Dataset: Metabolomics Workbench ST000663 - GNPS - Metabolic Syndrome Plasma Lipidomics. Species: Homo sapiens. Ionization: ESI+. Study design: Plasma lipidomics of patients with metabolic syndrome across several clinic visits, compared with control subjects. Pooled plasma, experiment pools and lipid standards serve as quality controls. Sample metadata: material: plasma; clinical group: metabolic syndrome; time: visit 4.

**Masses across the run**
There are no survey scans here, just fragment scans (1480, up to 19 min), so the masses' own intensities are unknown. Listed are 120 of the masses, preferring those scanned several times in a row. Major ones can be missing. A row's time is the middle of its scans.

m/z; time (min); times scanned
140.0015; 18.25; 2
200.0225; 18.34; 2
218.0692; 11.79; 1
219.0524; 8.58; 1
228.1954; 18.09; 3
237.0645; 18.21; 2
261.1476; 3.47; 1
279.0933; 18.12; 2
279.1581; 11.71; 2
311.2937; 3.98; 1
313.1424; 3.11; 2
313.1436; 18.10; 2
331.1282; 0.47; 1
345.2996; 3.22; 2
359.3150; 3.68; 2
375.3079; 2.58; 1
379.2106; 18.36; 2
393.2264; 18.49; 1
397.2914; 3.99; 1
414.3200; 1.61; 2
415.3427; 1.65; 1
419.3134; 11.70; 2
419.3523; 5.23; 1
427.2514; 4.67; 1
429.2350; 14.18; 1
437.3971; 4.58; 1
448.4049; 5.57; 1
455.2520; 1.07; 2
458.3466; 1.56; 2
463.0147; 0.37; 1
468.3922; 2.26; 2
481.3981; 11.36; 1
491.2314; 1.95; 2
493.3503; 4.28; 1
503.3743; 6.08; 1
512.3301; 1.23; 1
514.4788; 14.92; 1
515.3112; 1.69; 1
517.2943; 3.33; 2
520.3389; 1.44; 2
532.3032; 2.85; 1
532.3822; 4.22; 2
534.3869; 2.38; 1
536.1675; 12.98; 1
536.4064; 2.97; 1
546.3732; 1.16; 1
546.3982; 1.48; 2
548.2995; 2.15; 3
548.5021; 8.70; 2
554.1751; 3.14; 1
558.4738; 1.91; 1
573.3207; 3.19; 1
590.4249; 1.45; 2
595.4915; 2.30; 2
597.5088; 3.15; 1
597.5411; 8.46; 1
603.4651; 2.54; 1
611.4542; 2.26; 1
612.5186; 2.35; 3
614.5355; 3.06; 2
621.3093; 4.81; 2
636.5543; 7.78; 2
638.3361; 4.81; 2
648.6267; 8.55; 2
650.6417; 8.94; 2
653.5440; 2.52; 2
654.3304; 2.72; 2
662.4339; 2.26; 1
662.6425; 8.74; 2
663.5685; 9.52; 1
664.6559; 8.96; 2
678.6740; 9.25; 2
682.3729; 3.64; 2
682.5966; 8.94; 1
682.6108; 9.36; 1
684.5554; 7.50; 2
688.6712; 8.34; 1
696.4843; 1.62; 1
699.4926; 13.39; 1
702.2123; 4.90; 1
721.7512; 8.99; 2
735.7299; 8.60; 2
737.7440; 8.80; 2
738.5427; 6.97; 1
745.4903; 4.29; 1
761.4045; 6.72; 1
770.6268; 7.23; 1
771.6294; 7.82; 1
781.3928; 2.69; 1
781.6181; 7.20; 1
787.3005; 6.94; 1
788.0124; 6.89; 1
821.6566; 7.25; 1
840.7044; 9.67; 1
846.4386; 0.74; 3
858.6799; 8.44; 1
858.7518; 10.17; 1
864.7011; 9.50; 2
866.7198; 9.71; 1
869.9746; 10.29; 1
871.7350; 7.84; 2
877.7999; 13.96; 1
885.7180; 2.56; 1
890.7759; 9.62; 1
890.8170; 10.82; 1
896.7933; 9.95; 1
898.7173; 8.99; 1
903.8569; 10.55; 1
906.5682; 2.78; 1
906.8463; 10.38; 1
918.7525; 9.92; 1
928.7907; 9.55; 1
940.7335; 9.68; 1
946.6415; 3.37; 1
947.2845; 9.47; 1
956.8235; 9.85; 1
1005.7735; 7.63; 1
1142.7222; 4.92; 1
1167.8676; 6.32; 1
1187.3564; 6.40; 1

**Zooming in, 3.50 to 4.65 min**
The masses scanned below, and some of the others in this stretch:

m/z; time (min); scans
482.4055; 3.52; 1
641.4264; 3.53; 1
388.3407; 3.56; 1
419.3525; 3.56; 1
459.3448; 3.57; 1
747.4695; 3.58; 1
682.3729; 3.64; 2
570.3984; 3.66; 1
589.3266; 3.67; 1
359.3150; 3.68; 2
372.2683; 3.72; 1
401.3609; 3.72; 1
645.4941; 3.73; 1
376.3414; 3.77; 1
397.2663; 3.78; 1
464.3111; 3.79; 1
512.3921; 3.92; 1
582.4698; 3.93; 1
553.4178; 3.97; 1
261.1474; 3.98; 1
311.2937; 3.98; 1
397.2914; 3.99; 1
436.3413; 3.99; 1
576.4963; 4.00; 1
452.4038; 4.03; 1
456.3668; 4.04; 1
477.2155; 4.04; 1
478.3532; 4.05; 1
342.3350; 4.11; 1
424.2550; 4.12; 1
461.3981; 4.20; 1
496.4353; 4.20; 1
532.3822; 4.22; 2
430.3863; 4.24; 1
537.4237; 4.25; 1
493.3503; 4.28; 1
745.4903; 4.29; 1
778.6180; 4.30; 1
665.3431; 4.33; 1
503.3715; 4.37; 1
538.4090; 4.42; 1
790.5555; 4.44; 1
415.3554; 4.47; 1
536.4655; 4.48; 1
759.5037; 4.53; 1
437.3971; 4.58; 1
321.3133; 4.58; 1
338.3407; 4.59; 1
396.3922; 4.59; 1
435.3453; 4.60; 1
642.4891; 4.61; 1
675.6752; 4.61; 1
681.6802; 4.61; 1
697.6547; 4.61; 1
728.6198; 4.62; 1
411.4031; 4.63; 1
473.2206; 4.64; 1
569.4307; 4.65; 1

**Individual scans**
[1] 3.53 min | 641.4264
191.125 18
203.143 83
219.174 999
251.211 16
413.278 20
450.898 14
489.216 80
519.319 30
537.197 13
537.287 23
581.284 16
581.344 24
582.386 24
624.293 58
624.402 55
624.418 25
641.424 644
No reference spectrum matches. Candidate ion formulas, none certain: C36H57N4O6+ 0.26.

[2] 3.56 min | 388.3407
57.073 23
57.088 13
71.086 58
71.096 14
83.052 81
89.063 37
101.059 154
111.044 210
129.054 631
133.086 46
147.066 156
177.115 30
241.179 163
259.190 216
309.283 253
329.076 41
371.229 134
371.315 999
The ion is C22H46NO4+. (p = 1.00). Class: Fatty Acyls.
Peak formulas, by exact mass: 71.086: C5H11+ | 101.059: C5H9O2+ | 111.044: C6H7O2+ | 129.054: C6H9O3+ | 147.066: C6H11O4+ | 259.190: C14H27O4+ (C8H19N lost) | 371.315: C22H43O4+ (NH3 lost)

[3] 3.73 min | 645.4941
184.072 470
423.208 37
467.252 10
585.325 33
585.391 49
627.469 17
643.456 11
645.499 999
[M+H]+ of SM 30:2;O2, C35H69N2O6P (rule-based lipid annotation).

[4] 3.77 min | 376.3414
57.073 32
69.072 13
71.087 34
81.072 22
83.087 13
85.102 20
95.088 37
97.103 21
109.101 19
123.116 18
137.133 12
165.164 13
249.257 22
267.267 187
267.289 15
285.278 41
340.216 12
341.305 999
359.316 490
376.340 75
Likely formula C21H42O4 ([M+NH4]+, ion C21H46NO4+). (p = 1.00).
Peak formulas, by exact mass: 267.267: C18H35O+ | 285.278: C18H37O2+ (C3H9NO2 lost) | 341.305: C21H41O3+ (H2O + NH3 lost) | 359.316: C21H43O4+ (NH3 lost) | 376.340: precursor

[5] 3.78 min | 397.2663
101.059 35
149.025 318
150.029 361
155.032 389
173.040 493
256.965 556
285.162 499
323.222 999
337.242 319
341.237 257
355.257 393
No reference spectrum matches. No confident formula. Losses from the precursor: C2H2O to 355.257. By mass alone: 150.029 C6H4N3O2+.

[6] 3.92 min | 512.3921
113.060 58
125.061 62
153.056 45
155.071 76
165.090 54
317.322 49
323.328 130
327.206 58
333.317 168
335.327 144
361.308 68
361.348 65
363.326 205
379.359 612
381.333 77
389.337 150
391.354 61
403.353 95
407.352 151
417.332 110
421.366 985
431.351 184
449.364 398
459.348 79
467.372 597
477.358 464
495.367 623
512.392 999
Likely formula C29H50O6 ([M+NH4]+, ion C29H54NO6+). (p = 0.88).
Peak formulas, by exact mass: 113.060: C6H9O2+ | 125.061: C7H9O2+ | 155.071: C8H11O3+ | 165.090: C10H13O2+ | 317.322: C23H41+ (C6H13NO6 lost) | 333.317: C23H41O+ (C6H13NO5 lost) | 361.308: C24H41O2+ (C5H13NO4 lost) | 361.348: C25H45O+ (C4H9NO5 lost) | 363.326: C24H43O2+ (C5H11NO4 lost) | 379.359: C25H47O2+ (C4H7NO4 lost) | 407.352: C26H47O3+ (C3H7NO3 lost) | 421.366: C27H49O3+ (C2H5NO3 lost) | 431.351: C28H47O3+ | 449.364: C28H49O4+ (CH5NO2 lost) | 459.348: C29H47O4+ (2 H2O + NH3 lost) | 467.372: C28H51O5+ (CH3NO lost) | 477.358: C29H49O5+ (H2O + NH3 lost) | 495.367: C29H51O6+ (NH3 lost) | 512.392: precursor

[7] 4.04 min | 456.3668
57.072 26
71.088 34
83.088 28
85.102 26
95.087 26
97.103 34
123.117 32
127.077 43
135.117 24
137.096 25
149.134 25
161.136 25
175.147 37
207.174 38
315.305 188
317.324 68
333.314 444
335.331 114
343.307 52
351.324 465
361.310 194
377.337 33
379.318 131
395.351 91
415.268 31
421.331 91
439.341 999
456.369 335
The ion is C26H50NO5+. (p = 0.99).
Peak formulas, by exact mass: 315.305: C23H39+ | 333.314: C23H41O+ (C3H9NO4 lost) | 335.331: C23H43O+ (C3H7NO4 lost) | 351.324: C23H43O2+ (C3H7NO3 lost) | 361.310: C24H41O2+ | 395.351: C25H47O3+ (CH3NO2 lost) | 421.331: C26H45O4+ (H2O + NH3 lost) | 439.341: C26H47O5+ (NH3 lost) | 456.369: precursor

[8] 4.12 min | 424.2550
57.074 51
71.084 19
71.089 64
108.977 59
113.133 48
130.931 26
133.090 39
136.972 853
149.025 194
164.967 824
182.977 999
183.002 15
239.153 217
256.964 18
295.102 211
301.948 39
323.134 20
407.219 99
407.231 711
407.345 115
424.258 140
Likely formula C20H38O4S2 ([M+NH4]+, ion C20H42NO4S2+). (p = 0.94).
Ranked candidates for C20H38O4S2 [M+NH4]+: CCCCC(CC)COC(=O)CSSCC(=O)OCC(CC)CCCC, p=0.29 | CC(C)CCCCCOC(=O)CSSCC(=O)OCCCCCC(C)C, p=0.14 | octyl 2-[(2-octoxy-2-oxoethyl)disulfanyl]acetate, CCCCCCCCOC(=O)CSSCC(=O)OCCCCCCCC, p=0.07 | CCCCC(C)CCOC(=O)CSSCC(=O)OCCC(C)CCCC, p=0.04 | CC(C)CCC(C)COC(=O)CSSCC(=O)OCC(C)CCC(C)C, p=0.03 | none of these, p=0.43
Peak formulas, by exact mass: 108.977: C2H5OS2+ | 113.133: C8H17+ | 136.972: C3H5O2S2+ | 164.967: C4H5O3S2+ | 182.977: C4H7O4S2+ | 295.102: C12H23O4S2+ (C8H19N lost) | 407.231: C20H39O4S2+ (NH3 lost) | 424.258: precursor

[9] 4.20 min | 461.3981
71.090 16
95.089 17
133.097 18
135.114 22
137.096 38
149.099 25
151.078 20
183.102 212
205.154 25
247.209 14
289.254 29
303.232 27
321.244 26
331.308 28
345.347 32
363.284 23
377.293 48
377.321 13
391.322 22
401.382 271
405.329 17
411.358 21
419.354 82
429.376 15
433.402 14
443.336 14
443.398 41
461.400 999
Best ion formula, uncertain: C30H53O3+.

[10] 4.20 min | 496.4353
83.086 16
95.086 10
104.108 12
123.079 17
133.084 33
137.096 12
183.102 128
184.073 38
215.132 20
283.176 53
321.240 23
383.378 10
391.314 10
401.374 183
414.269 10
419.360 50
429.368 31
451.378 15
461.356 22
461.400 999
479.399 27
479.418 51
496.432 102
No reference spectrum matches. Candidate ion formulas, none certain: C30H58NO4+ 0.53. The first would be C30H57NO4 as [M+H]+. Under C30H58NO4+: fragments: 461.400 C30H53O3+, 183.102 C10H15O3+. Losses from the precursor: H2O + NH3 to 461.400.

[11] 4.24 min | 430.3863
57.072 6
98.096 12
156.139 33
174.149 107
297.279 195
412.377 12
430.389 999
Likely formula C25H51NO4 ([M+H]+, ion C25H52NO4+). (p = 0.98). Class: Fatty Acyls.
Ranked candidates for C25H51NO4 [M+H]+: CCCCCCCCCCCCCCCC(=O)OC(C)CN(CC(C)O)CC(C)O (in silico), p=0.17 | none of these, p=0.83
Peak formulas, by exact mass: 98.096: C6H12N+ | 156.139: C9H18NO+ | 174.149: C9H20NO2+ | 297.279: C19H37O2+ (C6H15NO2 lost) | 412.377: C25H50NO3+ (H2O lost) | 430.389: precursor

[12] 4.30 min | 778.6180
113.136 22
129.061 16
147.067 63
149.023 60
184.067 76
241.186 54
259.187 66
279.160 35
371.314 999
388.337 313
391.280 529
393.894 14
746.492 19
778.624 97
Best ion formula, uncertain: C46H84NO8+. Another ion of the same compound would help confirm this. (p = 0.71).
Peak formulas, by exact mass: 149.023: C8H5O3+ | 371.314: C22H43O4+ | 778.624: precursor

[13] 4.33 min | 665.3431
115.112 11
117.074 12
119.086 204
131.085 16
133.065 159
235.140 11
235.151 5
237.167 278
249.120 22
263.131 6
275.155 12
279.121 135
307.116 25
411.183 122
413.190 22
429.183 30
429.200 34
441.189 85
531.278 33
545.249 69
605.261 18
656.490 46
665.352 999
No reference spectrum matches. No confident formula. By mass alone: 131.085 C10H11+, 119.086 C9H11+.

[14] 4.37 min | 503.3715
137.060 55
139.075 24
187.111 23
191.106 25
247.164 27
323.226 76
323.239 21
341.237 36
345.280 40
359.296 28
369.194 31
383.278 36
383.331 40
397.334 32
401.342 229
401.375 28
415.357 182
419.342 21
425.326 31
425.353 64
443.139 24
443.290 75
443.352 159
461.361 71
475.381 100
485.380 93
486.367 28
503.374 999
Best ion formula, uncertain: C31H51O5+. (p = 0.54).
Ranked candidates for C31H50O5 [M+H]+: CC(=O)OC1CCC2(C)C3CCC4(C)C(C(C)CCCC(C)C)CCC4C3CC(=O)C2(OC(C)=O)C1, p=0.16 | CC(=O)OC1CCC2(C)C(C1)C(=O)CC1C2CCC2(C)C(C(C)C(CCC(C)C)OC(C)=O)CCC12, p=0.05 | none of these, p=0.79
Peak formulas, by exact mass: 137.060: C8H9O2+ | 139.075: C8H11O2+ | 187.111: C13H15O+ | 345.280: C23H37O2+ (C8H14O3 lost) | 359.296: C24H39O2+ (C7H12O3 lost) | 383.278: C22H39O5+ (C9H12 lost) | 383.331: C27H43O+ (C4H8O4 lost) | 401.342: C27H45O2+ (C4H6O3 lost) | 415.357: C28H47O2+ (C3H4O3 lost) | 425.326: C25H45O5+ (C6H6 lost) | 443.352: C29H47O3+ (C2H4O2 lost) | 461.361: C29H49O4+ (C2H2O lost) | 475.381: C30H51O4+ (CO lost) | 503.374: precursor

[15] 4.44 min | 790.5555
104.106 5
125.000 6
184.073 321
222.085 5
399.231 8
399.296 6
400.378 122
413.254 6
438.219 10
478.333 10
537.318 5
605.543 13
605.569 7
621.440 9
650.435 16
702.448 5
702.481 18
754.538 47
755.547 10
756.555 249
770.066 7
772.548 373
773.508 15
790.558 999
Best ion formula, uncertain: C42H81NO10P+. (p = 0.69).
Peak formulas, by exact mass: 184.073: C5H15NO4P+ | 400.378: C24H50NO3+ | 754.538: C42H77NO8P+ (2 H2O lost) | 772.548: C42H79NO9P+ (H2O lost) | 790.558: precursor

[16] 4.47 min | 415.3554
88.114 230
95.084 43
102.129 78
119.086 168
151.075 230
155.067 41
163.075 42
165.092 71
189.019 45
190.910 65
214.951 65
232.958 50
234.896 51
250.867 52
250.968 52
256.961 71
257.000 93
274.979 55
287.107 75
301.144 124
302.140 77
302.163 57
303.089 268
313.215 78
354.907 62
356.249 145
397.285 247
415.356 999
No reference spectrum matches. No confident formula. By mass alone: 119.086 C9H11+, 102.129 C6H16N+.

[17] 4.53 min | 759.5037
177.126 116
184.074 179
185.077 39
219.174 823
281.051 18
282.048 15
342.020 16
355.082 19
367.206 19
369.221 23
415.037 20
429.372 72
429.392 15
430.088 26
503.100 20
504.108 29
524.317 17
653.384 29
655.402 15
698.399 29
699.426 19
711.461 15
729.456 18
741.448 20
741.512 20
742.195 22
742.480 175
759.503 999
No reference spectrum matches. Candidate ion formulas, none certain: C45H67N4O6+ 0.14. Losses from the precursor: NH3 to 742.480.

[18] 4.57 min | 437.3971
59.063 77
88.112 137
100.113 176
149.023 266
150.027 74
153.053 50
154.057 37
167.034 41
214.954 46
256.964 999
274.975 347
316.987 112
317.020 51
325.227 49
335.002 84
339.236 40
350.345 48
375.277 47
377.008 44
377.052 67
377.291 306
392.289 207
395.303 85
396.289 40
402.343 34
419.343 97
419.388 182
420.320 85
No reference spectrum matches. No confident formula. Losses from the precursor: H2O to 419.388. By mass alone: 100.113 C6H14N+, 88.112 C5H14N+.

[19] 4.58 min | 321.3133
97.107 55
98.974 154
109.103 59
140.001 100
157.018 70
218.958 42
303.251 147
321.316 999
Best ion formula, uncertain: C22H41O+. This scan alone may not settle the call.

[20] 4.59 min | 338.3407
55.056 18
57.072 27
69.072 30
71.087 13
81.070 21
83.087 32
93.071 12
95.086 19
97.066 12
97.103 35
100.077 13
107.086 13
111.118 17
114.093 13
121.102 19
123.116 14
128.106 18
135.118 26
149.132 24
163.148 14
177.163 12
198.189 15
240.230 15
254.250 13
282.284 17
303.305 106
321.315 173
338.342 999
Tentatively the lipid FA 22:1 amide (C22H43NO, [M+H]+). (p = 0.51).
Peak formulas, by exact mass: 71.087: C5H11+ | 81.070: C6H9+ | 93.071: C7H9+ | 95.086: C7H11+ | 97.066: C6H9O+ | 107.086: C8H11+ | 111.118: C8H15+ | 121.102: C9H13+ | 128.106: C7H14NO+ | 135.118: C10H15+ | 149.132: C11H17+ | 163.148: C12H19+ | 177.163: C13H21+ | 303.305: C22H39+ (H2O + NH3 lost) | 321.315: C22H41O+ (NH3 lost) | 338.342: precursor

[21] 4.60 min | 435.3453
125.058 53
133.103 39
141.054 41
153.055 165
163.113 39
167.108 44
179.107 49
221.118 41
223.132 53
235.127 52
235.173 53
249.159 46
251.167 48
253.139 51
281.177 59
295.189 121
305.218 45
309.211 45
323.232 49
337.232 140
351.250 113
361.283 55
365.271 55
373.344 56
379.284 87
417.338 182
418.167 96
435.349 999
Best ion formula, uncertain: C27H47O4+. This scan alone may not settle the call.

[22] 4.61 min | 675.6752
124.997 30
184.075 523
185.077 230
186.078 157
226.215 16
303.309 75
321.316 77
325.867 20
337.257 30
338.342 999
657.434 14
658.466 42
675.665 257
Elutes with scan 20, and together they fit one molecule, C22H43NO, as [M+H]+ there and [2M+H]+ here. From this scan alone: The ion at 338.342 would be the monomer if this is a proton-bound dimer. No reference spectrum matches. Candidate ion formulas, none certain: C44H87N2O2+ 0.50.

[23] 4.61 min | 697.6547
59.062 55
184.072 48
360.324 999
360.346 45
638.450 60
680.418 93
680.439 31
Elutes with scan 20, and together they fit one molecule, C22H43NO, as [M+H]+ there and [2M+Na]+ here. So this ion is probably C44H86N2NaO2+.

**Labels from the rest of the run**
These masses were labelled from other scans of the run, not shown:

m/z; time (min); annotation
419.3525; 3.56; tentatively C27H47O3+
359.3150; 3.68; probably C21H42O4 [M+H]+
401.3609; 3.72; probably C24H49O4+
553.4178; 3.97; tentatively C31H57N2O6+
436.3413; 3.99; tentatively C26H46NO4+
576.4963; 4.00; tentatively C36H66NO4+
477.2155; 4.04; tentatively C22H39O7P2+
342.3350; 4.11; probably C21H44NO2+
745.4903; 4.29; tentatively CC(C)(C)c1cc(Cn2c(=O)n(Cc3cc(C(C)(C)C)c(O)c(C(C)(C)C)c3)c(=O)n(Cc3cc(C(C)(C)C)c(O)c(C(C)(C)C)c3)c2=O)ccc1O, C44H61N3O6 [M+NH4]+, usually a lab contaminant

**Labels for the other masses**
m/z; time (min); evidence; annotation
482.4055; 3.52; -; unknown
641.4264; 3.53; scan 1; unknown
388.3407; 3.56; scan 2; C22H46NO4+
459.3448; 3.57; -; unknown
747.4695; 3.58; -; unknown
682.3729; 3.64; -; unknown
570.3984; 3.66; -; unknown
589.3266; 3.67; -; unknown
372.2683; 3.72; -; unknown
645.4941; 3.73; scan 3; SM 30:2;O2, C35H69N2O6P [M+H]+
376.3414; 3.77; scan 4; probably C21H42O4 [M+NH4]+
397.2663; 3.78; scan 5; unknown
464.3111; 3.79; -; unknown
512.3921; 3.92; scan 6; probably C29H50O6 [M+NH4]+
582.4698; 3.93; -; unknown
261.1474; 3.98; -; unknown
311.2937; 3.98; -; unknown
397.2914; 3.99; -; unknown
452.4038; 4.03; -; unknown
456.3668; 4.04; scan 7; C26H50NO5+
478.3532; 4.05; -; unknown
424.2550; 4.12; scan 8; probably C20H38O4S2 [M+NH4]+
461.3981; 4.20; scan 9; tentatively C30H53O3+
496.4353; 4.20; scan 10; unknown
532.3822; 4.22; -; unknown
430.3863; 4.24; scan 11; probably C25H51NO4 [M+H]+
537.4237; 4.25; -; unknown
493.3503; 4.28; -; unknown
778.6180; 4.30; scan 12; tentatively C46H84NO8+
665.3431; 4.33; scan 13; unknown
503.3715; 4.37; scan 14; tentatively C31H51O5+
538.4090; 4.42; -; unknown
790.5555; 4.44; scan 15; tentatively C42H81NO10P+
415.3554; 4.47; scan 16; unknown
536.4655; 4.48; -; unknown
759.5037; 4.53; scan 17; unknown
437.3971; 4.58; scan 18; unknown
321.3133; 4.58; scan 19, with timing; probably [M+H-NH3]+ of the molecule that gives 338.3407 (tentatively FA 22:1 amide), usually a lab contaminant
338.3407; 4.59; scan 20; tentatively FA 22:1 amide, C22H43NO [M+H]+, usually a lab contaminant
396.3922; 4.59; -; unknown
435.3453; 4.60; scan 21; tentatively C27H47O4+
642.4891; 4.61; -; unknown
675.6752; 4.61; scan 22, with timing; probably [2M+H]+ of the molecule that gives 338.3407 (tentatively FA 22:1 amide), usually a lab contaminant
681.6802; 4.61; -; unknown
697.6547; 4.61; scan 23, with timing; probably [2M+Na]+ of the molecule that gives 338.3407 (tentatively FA 22:1 amide), usually a lab contaminant
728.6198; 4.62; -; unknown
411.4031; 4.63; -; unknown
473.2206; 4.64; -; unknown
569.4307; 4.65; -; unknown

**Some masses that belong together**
- At 4.59 min, 4 masses probably come from one molecule, tentatively FA 22:1 amide (C22H43NO), usually a lab contaminant: 338.3407 [M+H]+, 675.6752 [2M+H]+, 697.6547 [2M+Na]+ and 321.3133 [M+H-NH3]+.